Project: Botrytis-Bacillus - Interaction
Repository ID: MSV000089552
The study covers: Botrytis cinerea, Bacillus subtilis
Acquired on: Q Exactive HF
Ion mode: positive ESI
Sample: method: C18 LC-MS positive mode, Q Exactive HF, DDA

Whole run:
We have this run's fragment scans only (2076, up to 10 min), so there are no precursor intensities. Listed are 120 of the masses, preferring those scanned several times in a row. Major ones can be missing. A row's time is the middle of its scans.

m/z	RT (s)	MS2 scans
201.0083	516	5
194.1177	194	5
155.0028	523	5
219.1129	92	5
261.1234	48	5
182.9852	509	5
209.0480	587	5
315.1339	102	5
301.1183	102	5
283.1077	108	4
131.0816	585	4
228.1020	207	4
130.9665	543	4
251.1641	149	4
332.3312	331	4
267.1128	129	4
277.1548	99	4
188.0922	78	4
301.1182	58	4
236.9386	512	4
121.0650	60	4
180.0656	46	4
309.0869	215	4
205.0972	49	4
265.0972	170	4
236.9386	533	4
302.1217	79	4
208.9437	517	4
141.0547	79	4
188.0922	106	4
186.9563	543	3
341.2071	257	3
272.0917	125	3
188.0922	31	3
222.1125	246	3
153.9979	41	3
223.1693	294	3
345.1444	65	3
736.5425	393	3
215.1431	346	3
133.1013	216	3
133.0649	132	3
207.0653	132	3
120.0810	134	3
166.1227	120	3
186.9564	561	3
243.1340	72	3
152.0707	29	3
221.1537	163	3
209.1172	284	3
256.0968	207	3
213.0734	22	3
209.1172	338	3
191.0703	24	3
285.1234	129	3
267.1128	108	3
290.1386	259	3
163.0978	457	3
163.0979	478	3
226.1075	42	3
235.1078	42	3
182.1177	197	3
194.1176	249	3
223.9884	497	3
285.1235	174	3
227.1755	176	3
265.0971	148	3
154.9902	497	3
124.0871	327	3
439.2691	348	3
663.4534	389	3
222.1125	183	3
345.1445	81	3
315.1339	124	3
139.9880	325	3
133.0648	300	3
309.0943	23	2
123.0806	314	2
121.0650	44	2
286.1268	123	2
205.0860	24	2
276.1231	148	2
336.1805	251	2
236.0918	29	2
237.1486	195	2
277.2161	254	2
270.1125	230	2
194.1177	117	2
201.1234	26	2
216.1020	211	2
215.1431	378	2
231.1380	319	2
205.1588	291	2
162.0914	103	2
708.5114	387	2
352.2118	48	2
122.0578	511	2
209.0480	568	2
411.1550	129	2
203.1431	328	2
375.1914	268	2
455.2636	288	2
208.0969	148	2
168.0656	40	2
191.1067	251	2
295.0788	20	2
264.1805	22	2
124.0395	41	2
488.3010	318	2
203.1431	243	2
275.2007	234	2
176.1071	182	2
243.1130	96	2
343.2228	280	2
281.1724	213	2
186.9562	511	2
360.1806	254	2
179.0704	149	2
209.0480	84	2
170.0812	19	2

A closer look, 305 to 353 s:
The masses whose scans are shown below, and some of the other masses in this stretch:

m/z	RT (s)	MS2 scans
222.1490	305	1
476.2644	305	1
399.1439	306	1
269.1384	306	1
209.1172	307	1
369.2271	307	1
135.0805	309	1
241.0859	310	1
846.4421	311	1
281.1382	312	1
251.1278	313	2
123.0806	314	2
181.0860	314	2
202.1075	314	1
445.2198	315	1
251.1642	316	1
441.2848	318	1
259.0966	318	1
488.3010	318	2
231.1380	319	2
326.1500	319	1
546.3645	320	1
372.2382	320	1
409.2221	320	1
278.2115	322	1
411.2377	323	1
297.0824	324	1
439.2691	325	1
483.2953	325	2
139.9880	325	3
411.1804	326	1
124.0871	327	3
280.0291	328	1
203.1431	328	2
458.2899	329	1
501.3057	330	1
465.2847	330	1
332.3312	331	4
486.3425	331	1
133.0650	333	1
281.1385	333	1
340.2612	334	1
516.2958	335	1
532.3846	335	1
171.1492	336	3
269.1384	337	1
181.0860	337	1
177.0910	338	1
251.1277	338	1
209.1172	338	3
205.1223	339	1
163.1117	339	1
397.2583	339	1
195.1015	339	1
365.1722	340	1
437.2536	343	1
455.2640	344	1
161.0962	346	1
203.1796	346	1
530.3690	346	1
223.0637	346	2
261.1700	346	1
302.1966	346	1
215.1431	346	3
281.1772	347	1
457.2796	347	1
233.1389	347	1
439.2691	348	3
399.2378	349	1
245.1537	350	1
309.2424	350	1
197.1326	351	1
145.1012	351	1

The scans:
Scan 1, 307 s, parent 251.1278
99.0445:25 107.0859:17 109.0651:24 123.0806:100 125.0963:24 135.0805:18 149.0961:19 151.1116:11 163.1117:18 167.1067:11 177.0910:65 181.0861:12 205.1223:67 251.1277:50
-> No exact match. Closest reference: 1,2-Dihydro-alpha-santonin, CC1=C2C3OC(=O)C(C)C3CCC2(C)CCC1=O ([M+H]+ 249.1485), shifted by +1.9793 (+O -CH2). Likely C14H18O4, observed as [M+H]+. The link is tentative.
Peak assignments:
  251.1277 = C14H19O4+ precursor
  205.1223 = C13H17O2+ (loss of CH2O2)
  177.0910 = C11H13O2+ (loss of C3H6O2)
  167.1067 = C10H15O2+ (loss of C4H4O2)
  163.1117 = C11H15O+ (loss of C3H4O3)
  151.1116 = C10H15O+ (loss of C4H4O3)
  149.0961 = C10H13O+ (loss of C4H6O3)
  135.0805 = C9H11O+ (loss of C5H8O3)
  123.0806 = C8H11O+ (loss of C6H8O3)
  109.0651 = C7H9O+ (loss of C7H10O3)
  107.0859 = C8H11+ (loss of C6H8O4)
  99.0445 = C5H7O2+ (loss of C9H12O2)

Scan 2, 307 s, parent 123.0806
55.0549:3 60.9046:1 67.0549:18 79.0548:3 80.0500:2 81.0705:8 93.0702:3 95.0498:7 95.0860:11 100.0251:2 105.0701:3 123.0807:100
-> Ion formula C8H11O+; adduct and structure open. (p = 1.00).
Peak assignments:
  123.0807 = C8H11O+ precursor
  105.0701 = C8H9+ (loss of H2O)
  95.0860 = C7H11+ (loss of CO)
  95.0498 = C6H7O+ (loss of C2H4)
  93.0702 = C7H9+ (loss of CH2O)
  81.0705 = C6H9+ (loss of C2H2O)
  79.0548 = C6H7+ (loss of C2H4O)
  67.0549 = C5H7+ (loss of C3H4O)
  55.0549 = C4H7+ (loss of C4H4O)

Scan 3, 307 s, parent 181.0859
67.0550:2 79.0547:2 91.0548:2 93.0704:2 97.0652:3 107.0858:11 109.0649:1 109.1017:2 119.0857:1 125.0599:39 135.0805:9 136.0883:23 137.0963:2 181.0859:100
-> Ion formula C10H13O3+; adduct and structure open. (p = 1.00).
Peak assignments:
  181.0859 = C10H13O3+ precursor
  137.0963 = C9H13O+ (loss of CO2)
  136.0883 = C9H12O+•
  135.0805 = C9H11O+ (loss of CH2O2)
  125.0599 = C7H9O2+ (loss of C3H4O)
  109.1017 = C8H13+ (loss of C2O3)
  107.0858 = C8H11+ (loss of C2H2O3)
  97.0652 = C6H9O+ (loss of C4H4O2)
  67.0550 = C5H7+ (loss of C5H6O3)

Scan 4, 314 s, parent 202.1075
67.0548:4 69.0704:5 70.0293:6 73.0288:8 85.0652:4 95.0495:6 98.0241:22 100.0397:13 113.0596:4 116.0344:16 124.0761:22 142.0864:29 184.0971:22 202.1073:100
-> Ion formula C9H16NO4+; adduct and structure open. (p = 1.00).
Peak assignments:
  202.1073 = C9H16NO4+ precursor
  184.0971 = C9H14NO3+ (loss of H2O)
  142.0864 = C7H12NO2+ (loss of C2H4O2)
  124.0761 = C7H10NO+ (loss of C2H6O3)
  116.0344 = C4H6NO3+ (loss of C5H10O)
  113.0596 = C6H9O2+ (loss of C3H7NO2)
  100.0397 = C4H6NO2+ (loss of C5H10O2)
  98.0241 = C4H4NO2+ (loss of C5H12O2)
  95.0495 = C6H7O+ (loss of C3H9NO3)
  85.0652 = C5H9O+ (loss of C4H7NO3)
  73.0288 = C3H5O2+ (loss of C6H11NO2)
  70.0293 = C3H4NO+ (loss of C6H12O3)
  69.0704 = C5H9+ (loss of C4H7NO4)
  67.0548 = C5H7+ (loss of C4H9NO4)

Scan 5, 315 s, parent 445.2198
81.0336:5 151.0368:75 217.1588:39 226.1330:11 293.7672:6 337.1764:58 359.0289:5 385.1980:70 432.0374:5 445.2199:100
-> Likely formula C23H34O7 ([M+Na]+, ion C23H34NaO7+).

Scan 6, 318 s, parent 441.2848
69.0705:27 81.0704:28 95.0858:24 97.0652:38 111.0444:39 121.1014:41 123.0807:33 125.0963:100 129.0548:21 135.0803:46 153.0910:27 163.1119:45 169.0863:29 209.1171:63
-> Ion formula C24H41O7+; adduct and structure open. (p = 0.98).
Peak assignments:
  209.1171 = C12H17O3+
  169.0863 = C9H13O3+
  163.1119 = C11H15O+
  153.0910 = C9H13O2+
  135.0803 = C9H11O+
  129.0548 = C6H9O3+
  125.0963 = C8H13O+
  123.0807 = C8H11O+
  121.1014 = C9H13+
  111.0444 = C6H7O2+
  97.0652 = C6H9O+
  95.0858 = C7H11+
  81.0704 = C6H9+
  69.0705 = C5H9+

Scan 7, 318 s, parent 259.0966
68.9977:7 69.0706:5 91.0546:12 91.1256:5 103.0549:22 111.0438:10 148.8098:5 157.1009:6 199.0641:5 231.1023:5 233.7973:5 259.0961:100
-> Ion formula C15H15O4+; adduct and structure open. (p = 0.97).
Peak assignments:
  259.0961 = C15H15O4+ precursor
  231.1023 = C14H15O3+ (loss of CO)
  157.1009 = C12H13+ (loss of C3H2O4)
  111.0438 = C6H7O2+ (loss of C9H8O2)
  103.0549 = C8H7+ (loss of C7H8O4)
  91.0546 = C7H7+ (loss of C8H8O4)
  69.0706 = C5H9+ (loss of C10H6O4)
  68.9977 = C3HO2+ (loss of C12H14O2)

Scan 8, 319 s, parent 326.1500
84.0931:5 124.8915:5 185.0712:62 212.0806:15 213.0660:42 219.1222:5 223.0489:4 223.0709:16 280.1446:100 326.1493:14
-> Likely formula C18H19N3O3 ([M+H]+, ion C18H20N3O3+). (p = 0.98).
Candidates for C18H19N3O3 [M+H]+, with the chance of each:
  5% CCC(C)C(NC(=O)c1cc2c(cn1)[nH]c1ccccc12)C(=O)O
  4% CC(C)CC(NC(=O)c1nccc2c1[nH]c1ccccc12)C(=O)O (in silico)
  3% CC(C)CC(NC(=O)c1cc2c(cn1)[nH]c1ccccc12)C(=O)O
  88% none of these
Peak assignments:
  326.1493 = C18H20N3O3+ precursor
  280.1446 = C17H18N3O+ (loss of CH2O2)
  213.0660 = C12H9N2O2+ (loss of C6H11NO)
  185.0712 = C11H9N2O+ (loss of C7H11NO2)

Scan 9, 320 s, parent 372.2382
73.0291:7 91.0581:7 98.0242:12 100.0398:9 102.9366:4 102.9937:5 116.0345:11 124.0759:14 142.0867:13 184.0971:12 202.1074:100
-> Tentative composition C19H34NO6+. (p = 0.53).
Peak assignments:
  202.1074 = C9H16NO4+ (loss of C10H18O2)
  184.0971 = C9H14NO3+ (loss of C10H20O3)
  142.0867 = C7H12NO2+
  124.0759 = C7H10NO+
  116.0345 = C4H6NO3+
  100.0398 = C4H6NO2+
  98.0242 = C4H4NO2+
  73.0291 = C3H5O2+

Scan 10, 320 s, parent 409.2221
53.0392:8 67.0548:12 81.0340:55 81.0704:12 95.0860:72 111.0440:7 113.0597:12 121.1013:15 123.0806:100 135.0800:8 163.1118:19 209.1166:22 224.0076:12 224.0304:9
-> Likely formula C22H32O7 ([M+H]+, ion C22H33O7+). (p = 0.73).
Candidates, with the chance of each:
  12% CCCC=CC=CC(=O)OC1C(C)OC2(C)C(OC(C)=O)C(C)C(=O)OC2C1C as [M+H]+ (in silico)
  7% Botcinin A, CCCCC(O)C=CC(=O)OC1C(C)OC2(C)C(OC(C)=O)C(C)C(=O)OC2C1C as [M+H-H2O]+
  81% none of these
Peak assignments:
  163.1118 = C11H15O+
  135.0800 = C9H11O+
  123.0806 = C8H11O+
  121.1013 = C9H13+
  113.0597 = C6H9O2+
  111.0440 = C6H7O2+
  95.0860 = C7H11+
  81.0704 = C6H9+
  81.0340 = C5H5O+
  67.0548 = C5H7+
  53.0392 = C4H5+

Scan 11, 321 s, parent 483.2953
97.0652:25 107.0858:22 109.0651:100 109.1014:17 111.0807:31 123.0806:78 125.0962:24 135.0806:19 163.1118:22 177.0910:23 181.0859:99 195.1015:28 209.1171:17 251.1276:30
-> Ion formula C26H43O8+; adduct and structure open. (p = 0.94).
Peak assignments:
  251.1276 = C14H19O4+
  209.1171 = C12H17O3+
  195.1015 = C11H15O3+
  181.0859 = C10H13O3+
  177.0910 = C11H13O2+
  163.1118 = C11H15O+
  135.0806 = C9H11O+
  125.0962 = C8H13O+
  123.0806 = C8H11O+
  111.0807 = C7H11O+
  109.1014 = C8H13+
  109.0651 = C7H9O+
  107.0858 = C8H11+
  97.0652 = C6H9O+

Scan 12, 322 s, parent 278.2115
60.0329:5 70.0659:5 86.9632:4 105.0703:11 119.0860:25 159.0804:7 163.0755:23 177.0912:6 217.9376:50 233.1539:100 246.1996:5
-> Ion formula C17H28NO2+; adduct and structure open. (p = 0.92).
Peak assignments:
  233.1539 = C15H21O2+ (loss of C2H7N)
  177.0912 = C11H13O2+ (loss of C6H15N)
  163.0755 = C10H11O2+ (loss of C7H17N)
  119.0860 = C9H11+ (loss of C8H17NO2)
  105.0703 = C8H9+ (loss of C9H19NO2)
  70.0659 = C4H8N+

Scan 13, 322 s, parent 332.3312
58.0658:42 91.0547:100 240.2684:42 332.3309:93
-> Benzyl-dimethyl-tetradecylammonium, CCCCCCCCCCCCCC[N+](C)(C)Cc1ccccc1 or a close isomer (C23H42N, [M]+). (p = 0.97).
Peak assignments:
  332.3309 = C23H42N+ precursor
  240.2684 = C16H34N+ (loss of C7H8)
  91.0547 = C7H7+
  58.0658 = C3H8N+

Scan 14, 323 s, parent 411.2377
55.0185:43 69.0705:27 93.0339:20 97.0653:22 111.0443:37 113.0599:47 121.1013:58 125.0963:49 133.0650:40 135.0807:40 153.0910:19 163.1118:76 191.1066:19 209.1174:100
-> Likely formula C22H34O7 ([M+H]+, ion C22H35O7+). (p = 0.94).
Peak assignments:
  209.1174 = C12H17O3+
  191.1066 = C12H15O2+
  163.1118 = C11H15O+
  153.0910 = C9H13O2+
  135.0807 = C9H11O+
  133.0650 = C9H9O+
  125.0963 = C8H13O+
  121.1013 = C9H13+
  113.0599 = C6H9O2+
  111.0443 = C6H7O2+
  97.0653 = C6H9O+
  93.0339 = C6H5O+
  69.0705 = C5H9+
  55.0185 = C3H3O+

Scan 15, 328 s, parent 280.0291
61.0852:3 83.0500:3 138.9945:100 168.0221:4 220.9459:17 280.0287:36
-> Ion formula C14H12Cl2NO+; adduct and structure open. (p = 0.92). Likely class: Benzene and substituted derivatives.
Peak assignments:
  280.0287 = C14H12Cl2NO+ precursor
  138.9945 = C7H4ClO+ (loss of C7H8ClN)

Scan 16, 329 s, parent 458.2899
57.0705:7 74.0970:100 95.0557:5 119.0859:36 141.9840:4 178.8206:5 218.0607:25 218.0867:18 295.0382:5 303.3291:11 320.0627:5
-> Likely formula C27H39NO5 ([M+H]+, ion C27H40NO5+). A better scan would help confirm this. (p = 0.75).
Candidates for C27H39NO5 [M+H]+, with the chance of each:
  30% CCN(CC)Cc1cc(C2CCC3(CC2)OOC2(OO3)C3CC4CC(C3)CC2C4)ccc1O
  70% none of these
Peak assignments:
  218.0607 = C15H8NO+
  119.0859 = C9H11+
  74.0970 = C4H12N+
  57.0705 = C4H9+

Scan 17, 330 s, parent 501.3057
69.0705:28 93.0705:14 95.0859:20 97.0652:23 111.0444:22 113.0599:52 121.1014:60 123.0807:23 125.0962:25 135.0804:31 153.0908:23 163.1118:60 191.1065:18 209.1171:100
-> Ion formula C26H45O9+; adduct and structure open. (p = 0.99).
Peak assignments:
  209.1171 = C12H17O3+
  191.1065 = C12H15O2+
  163.1118 = C11H15O+
  153.0908 = C9H13O2+
  135.0804 = C9H11O+
  125.0962 = C8H13O+
  123.0807 = C8H11O+
  121.1014 = C9H13+
  113.0599 = C6H9O2+
  111.0444 = C6H7O2+
  97.0652 = C6H9O+
  95.0859 = C7H11+
  93.0705 = C7H9+
  69.0705 = C5H9+

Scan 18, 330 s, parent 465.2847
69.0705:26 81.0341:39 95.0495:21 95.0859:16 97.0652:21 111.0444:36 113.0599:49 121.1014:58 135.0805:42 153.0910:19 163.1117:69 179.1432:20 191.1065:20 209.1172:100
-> Ion formula C26H41O7+; adduct and structure open. (p = 0.97).
Peak assignments:
  209.1172 = C12H17O3+
  191.1065 = C12H15O2+
  179.1432 = C12H19O+
  163.1117 = C11H15O+
  153.0910 = C9H13O2+
  135.0805 = C9H11O+
  121.1014 = C9H13+
  113.0599 = C6H9O2+
  111.0444 = C6H7O2+
  97.0652 = C6H9O+
  95.0859 = C7H11+
  95.0495 = C6H7O+
  81.0341 = C5H5O+
  69.0705 = C5H9+

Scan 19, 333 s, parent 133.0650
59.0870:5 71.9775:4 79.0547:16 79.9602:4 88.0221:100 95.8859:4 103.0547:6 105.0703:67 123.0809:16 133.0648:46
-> Ion formula C9H9O+; adduct and structure open.

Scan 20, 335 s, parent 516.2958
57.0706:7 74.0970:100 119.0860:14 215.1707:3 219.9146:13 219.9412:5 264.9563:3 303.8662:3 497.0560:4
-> Tentative composition C29H42NO7+. Another ion of the same compound would help confirm this. (p = 0.59).
Peak assignments:
  119.0860 = C9H11+
  57.0706 = C4H9+

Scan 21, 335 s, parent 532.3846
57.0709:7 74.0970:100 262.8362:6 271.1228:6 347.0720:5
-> Ion formula C28H54NO8+; adduct and structure open. A better scan would help confirm this. (p = 0.97).
Peak assignments:
  57.0709 = C4H9+

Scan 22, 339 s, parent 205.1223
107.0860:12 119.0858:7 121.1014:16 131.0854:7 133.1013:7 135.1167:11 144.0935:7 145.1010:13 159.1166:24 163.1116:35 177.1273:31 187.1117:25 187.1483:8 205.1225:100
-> Ion formula C13H17O2+; adduct and structure open. (p = 1.00).
Peak assignments:
  205.1225 = C13H17O2+ precursor
  187.1117 = C13H15O+ (loss of H2O)
  177.1273 = C12H17O+ (loss of CO)
  163.1116 = C11H15O+ (loss of C2H2O)
  159.1166 = C12H15+ (loss of CH2O2)
  145.1010 = C11H13+ (loss of C2H4O2)
  144.0935 = C11H12+•
  135.1167 = C10H15+ (loss of C3H2O2)
  133.1013 = C10H13+ (loss of C3H4O2)
  131.0854 = C10H11+ (loss of C3H6O2)
  121.1014 = C9H13+ (loss of C4H4O2)
  119.0858 = C9H11+ (loss of C4H6O2)
  107.0860 = C8H11+ (loss of C5H6O2)

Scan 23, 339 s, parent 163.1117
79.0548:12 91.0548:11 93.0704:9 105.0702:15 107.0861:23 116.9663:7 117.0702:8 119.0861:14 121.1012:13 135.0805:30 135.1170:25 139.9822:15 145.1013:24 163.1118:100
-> Ion formula C11H15O+; adduct and structure open. (p = 1.00).
Peak assignments:
  163.1118 = C11H15O+ precursor
  145.1013 = C11H13+ (loss of H2O)
  135.1170 = C10H15+ (loss of CO)
  135.0805 = C9H11O+ (loss of C2H4)
  121.1012 = C9H13+ (loss of C2H2O)
  119.0861 = C9H11+ (loss of C2H4O)
  117.0702 = C9H9+ (loss of C2H6O)
  107.0861 = C8H11+ (loss of C3H4O)
  105.0702 = C8H9+ (loss of C3H6O)
  93.0704 = C7H9+ (loss of C4H6O)
  91.0548 = C7H7+ (loss of C4H8O)
  79.0548 = C6H7+ (loss of C5H8O)

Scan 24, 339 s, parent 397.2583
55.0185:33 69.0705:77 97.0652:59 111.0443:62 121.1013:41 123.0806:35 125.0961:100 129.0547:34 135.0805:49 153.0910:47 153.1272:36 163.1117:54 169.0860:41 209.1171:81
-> Likely formula C22H36O6 ([M+H]+, ion C22H37O6+). (p = 0.83).
Peak assignments:
  209.1171 = C12H17O3+ (loss of C10H20O3)
  169.0860 = C9H13O3+
  163.1117 = C11H15O+
  153.1272 = C10H17O+
  153.0910 = C9H13O2+
  135.0805 = C9H11O+
  129.0547 = C6H9O3+
  125.0961 = C8H13O+
  123.0806 = C8H11O+
  121.1013 = C9H13+
  111.0443 = C6H7O2+
  97.0652 = C6H9O+
  69.0705 = C5H9+
  55.0185 = C3H3O+

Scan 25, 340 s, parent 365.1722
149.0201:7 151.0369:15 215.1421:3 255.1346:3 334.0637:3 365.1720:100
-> Tentative composition C21H26NaO4+. (p = 0.89).
Peak assignments:
  365.1720 = C21H26NaO4+ precursor
  215.1421 = C13H20NaO+ (loss of C8H6O3)
  151.0369 = C6H8NaO3+

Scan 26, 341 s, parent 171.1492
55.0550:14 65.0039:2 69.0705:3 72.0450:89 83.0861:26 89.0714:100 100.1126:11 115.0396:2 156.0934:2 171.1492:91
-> Likely formula C9H18N2O ([M+H]+, ion C9H19N2O+). (p = 0.89).
Candidates for C9H18N2O [M+H]+, with the chance of each:
  28% 3-Cyclohexyl-1,1-dimethylurea, CN(C)C(=O)NC1CCCCC1
  72% none of these
Peak assignments:
  171.1492 = C9H19N2O+ precursor
  100.1126 = C6H14N+ (loss of C3H5NO)
  89.0714 = C3H9N2O+ (loss of C6H10)
  83.0861 = C6H11+ (loss of C3H8N2O)
  72.0450 = C3H6NO+ (loss of C6H13N)
  55.0550 = C4H7+ (loss of C5H12N2O)

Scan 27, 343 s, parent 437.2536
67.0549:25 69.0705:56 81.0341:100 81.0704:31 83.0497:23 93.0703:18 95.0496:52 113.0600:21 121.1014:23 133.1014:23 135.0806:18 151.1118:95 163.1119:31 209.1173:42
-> Likely formula C24H36O7 ([M+H]+, ion C24H37O7+). (p = 0.83).
Candidates, with the chance of each:
  11% CCCCCC=CC=CC(=O)OC1C(C)OC2(C)C(OC(C)=O)C(C)C(=O)OC2C1C as [M+H]+ (in silico)
  5% Botcinin b, CCCCCCC(O)C=CC(=O)OC1C(C)OC2(C)C(OC(C)=O)C(C)C(=O)OC2C1C as [M+H-H2O]+
  84% none of these
Peak assignments:
  209.1173 = C12H17O3+
  163.1119 = C11H15O+
  151.1118 = C10H15O+
  135.0806 = C9H11O+
  133.1014 = C10H13+
  121.1014 = C9H13+
  113.0600 = C6H9O2+
  95.0496 = C6H7O+
  93.0703 = C7H9+
  83.0497 = C5H7O+
  81.0704 = C6H9+
  81.0341 = C5H5O+
  69.0705 = C5H9+
  67.0549 = C5H7+

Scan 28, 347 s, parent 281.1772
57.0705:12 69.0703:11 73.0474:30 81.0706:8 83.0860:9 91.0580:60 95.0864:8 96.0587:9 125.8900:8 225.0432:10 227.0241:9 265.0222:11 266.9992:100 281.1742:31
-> Likely siloxane background ion. (p = 0.95)

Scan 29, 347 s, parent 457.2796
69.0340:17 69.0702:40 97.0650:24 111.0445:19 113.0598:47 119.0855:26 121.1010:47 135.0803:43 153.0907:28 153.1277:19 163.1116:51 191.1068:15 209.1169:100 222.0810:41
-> Ion formula C24H41O8+; adduct and structure open. (p = 0.98).
Peak assignments:
  209.1169 = C12H17O3+
  191.1068 = C12H15O2+
  163.1116 = C11H15O+
  153.1277 = C10H17O+
  153.0907 = C9H13O2+
  135.0803 = C9H11O+
  121.1010 = C9H13+
  119.0855 = C9H11+
  113.0598 = C6H9O2+
  111.0445 = C6H7O2+
  97.0650 = C6H9O+
  69.0702 = C5H9+
  69.0340 = C4H5O+

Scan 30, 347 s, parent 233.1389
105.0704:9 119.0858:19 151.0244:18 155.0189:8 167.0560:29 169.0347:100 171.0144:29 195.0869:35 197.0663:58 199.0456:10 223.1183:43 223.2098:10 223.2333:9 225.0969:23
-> No formula scored well. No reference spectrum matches.

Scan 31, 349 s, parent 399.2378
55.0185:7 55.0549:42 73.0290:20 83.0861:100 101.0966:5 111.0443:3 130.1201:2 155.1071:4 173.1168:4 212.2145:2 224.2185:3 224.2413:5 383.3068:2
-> Likely formula C21H34O7 ([M+H]+, ion C21H35O7+). (p = 0.76).
Peak assignments:
  155.1071 = C9H15O2+
  101.0966 = C6H13O+
  83.0861 = C6H11+
  73.0290 = C3H5O2+
  55.0549 = C4H7+
  55.0185 = C3H3O+

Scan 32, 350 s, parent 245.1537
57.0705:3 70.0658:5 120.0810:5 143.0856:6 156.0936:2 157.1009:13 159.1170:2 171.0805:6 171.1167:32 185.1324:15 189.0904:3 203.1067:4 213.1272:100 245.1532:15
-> Ion formula C16H21O2+; adduct and structure open. (p = 0.99).
Peak assignments:
  245.1532 = C16H21O2+ precursor
  213.1272 = C15H17O+ (loss of CH4O)
  203.1067 = C13H15O2+ (loss of C3H6)
  185.1324 = C14H17+ (loss of C2H4O2)
  171.1167 = C13H15+ (loss of C3H6O2)
  171.0805 = C12H11O+ (loss of C4H10O)
  157.1009 = C12H13+ (loss of C4H8O2)
  143.0856 = C11H11+ (loss of C5H10O2)

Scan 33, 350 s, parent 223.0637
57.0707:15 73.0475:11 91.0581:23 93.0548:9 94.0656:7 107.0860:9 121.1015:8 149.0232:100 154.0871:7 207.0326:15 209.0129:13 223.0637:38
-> By mass alone: 107.0860 C8H11+, 94.0656 C6H8N+, 93.0548 C3H9O3+. No formula scored well. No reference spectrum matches.

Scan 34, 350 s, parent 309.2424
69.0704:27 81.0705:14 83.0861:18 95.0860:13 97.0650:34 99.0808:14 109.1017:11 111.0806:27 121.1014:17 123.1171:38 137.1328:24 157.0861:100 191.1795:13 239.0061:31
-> Ion formula C19H33O3+; adduct and structure open. (p = 0.99).
Peak assignments:
  191.1795 = C14H23+ (loss of C5H10O3)
  157.0861 = C8H13O3+ (loss of C11H20)
  137.1328 = C10H17+ (loss of C9H16O3)
  123.1171 = C9H15+ (loss of C10H18O3)
  121.1014 = C9H13+ (loss of C10H20O3)
  111.0806 = C7H11O+ (loss of C12H22O2)
  109.1017 = C8H13+
  99.0808 = C6H11O+
  97.0650 = C6H9O+
  95.0860 = C7H11+
  83.0861 = C6H11+
  81.0705 = C6H9+
  69.0704 = C5H9+

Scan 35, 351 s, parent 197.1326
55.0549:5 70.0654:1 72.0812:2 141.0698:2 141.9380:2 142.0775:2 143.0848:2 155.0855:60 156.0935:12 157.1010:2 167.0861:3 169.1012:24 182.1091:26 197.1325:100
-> Ion formula C15H17+; adduct and structure open. (p = 1.00).
Peak assignments:
  197.1325 = C15H17+ precursor
  182.1091 = C14H14+•
  169.1012 = C13H13+ (loss of C2H4)
  167.0861 = C13H11+ (loss of C2H6)
  156.0935 = C12H12+•
  155.0855 = C12H11+ (loss of C3H6)
  55.0549 = C4H7+ (loss of C11H10)

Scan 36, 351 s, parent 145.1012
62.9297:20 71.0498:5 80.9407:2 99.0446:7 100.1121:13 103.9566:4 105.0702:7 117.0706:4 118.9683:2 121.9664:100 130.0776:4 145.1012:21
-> Ion formula C11H13+; adduct and structure open. A better scan would help confirm this. Some main peaks are unassigned, so the spectrum may be mixed.

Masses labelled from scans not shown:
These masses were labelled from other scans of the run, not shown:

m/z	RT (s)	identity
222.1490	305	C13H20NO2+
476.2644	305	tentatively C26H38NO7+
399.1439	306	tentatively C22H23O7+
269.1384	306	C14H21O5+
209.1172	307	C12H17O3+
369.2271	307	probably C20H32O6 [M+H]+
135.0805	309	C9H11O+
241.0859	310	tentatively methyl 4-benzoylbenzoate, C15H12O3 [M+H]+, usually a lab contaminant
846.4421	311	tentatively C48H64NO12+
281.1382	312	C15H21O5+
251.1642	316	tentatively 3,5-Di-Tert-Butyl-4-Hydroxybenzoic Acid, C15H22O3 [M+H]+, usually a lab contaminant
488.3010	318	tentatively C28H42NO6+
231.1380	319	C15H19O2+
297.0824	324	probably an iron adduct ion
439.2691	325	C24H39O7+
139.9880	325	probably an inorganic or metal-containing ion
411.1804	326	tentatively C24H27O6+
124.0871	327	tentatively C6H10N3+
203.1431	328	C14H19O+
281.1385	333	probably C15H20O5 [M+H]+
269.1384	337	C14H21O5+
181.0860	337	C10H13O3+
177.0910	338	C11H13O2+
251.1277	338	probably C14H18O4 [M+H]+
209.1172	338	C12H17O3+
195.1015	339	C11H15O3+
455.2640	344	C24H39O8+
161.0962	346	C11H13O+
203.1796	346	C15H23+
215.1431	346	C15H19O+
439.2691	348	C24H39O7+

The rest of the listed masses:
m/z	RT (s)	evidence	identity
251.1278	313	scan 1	probably C14H18O4 [M+H]+
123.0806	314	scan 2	C8H11O+
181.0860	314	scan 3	C10H13O3+
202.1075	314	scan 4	C9H16NO4+
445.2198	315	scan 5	probably C23H34O7 [M+Na]+
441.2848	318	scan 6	C24H41O7+
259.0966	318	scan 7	C15H15O4+
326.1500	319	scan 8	probably C18H19N3O3 [M+H]+
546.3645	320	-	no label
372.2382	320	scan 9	tentatively C19H34NO6+
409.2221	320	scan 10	probably C22H32O7 [M+H]+
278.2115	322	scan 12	C17H28NO2+
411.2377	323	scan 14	probably C22H34O7 [M+H]+
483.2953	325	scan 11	C26H43O8+
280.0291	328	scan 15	C14H12Cl2NO+
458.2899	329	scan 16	probably C27H39NO5 [M+H]+
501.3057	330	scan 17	C26H45O9+
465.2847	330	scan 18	C26H41O7+
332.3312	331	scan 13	Benzyl-dimethyl-tetradecylammonium or an isomer, C23H42N [M]+, usually a lab contaminant
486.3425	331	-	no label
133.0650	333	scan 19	probably C9H9O+
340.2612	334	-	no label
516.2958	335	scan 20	tentatively C29H42NO7+
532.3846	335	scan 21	probably C28H54NO8+
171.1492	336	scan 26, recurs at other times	probably C9H18N2O [M+H]+ (perhaps background, or a peak's tail)
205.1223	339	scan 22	C13H17O2+
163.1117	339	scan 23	C11H15O+
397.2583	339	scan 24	probably C22H36O6 [M+H]+
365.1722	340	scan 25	tentatively C21H26NaO4+
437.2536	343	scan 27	probably C24H36O7 [M+H]+
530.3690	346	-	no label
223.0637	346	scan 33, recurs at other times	no label (perhaps background, or a peak's tail)
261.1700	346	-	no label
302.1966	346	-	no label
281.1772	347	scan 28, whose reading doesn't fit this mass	no label
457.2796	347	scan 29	C24H41O8+
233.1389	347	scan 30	no label
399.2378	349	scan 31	probably C21H34O7 [M+H]+
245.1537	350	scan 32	C16H21O2+
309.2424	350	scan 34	C19H33O3+
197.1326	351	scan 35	C15H17+
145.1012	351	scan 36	probably C11H13+ (the spectrum may be mixed)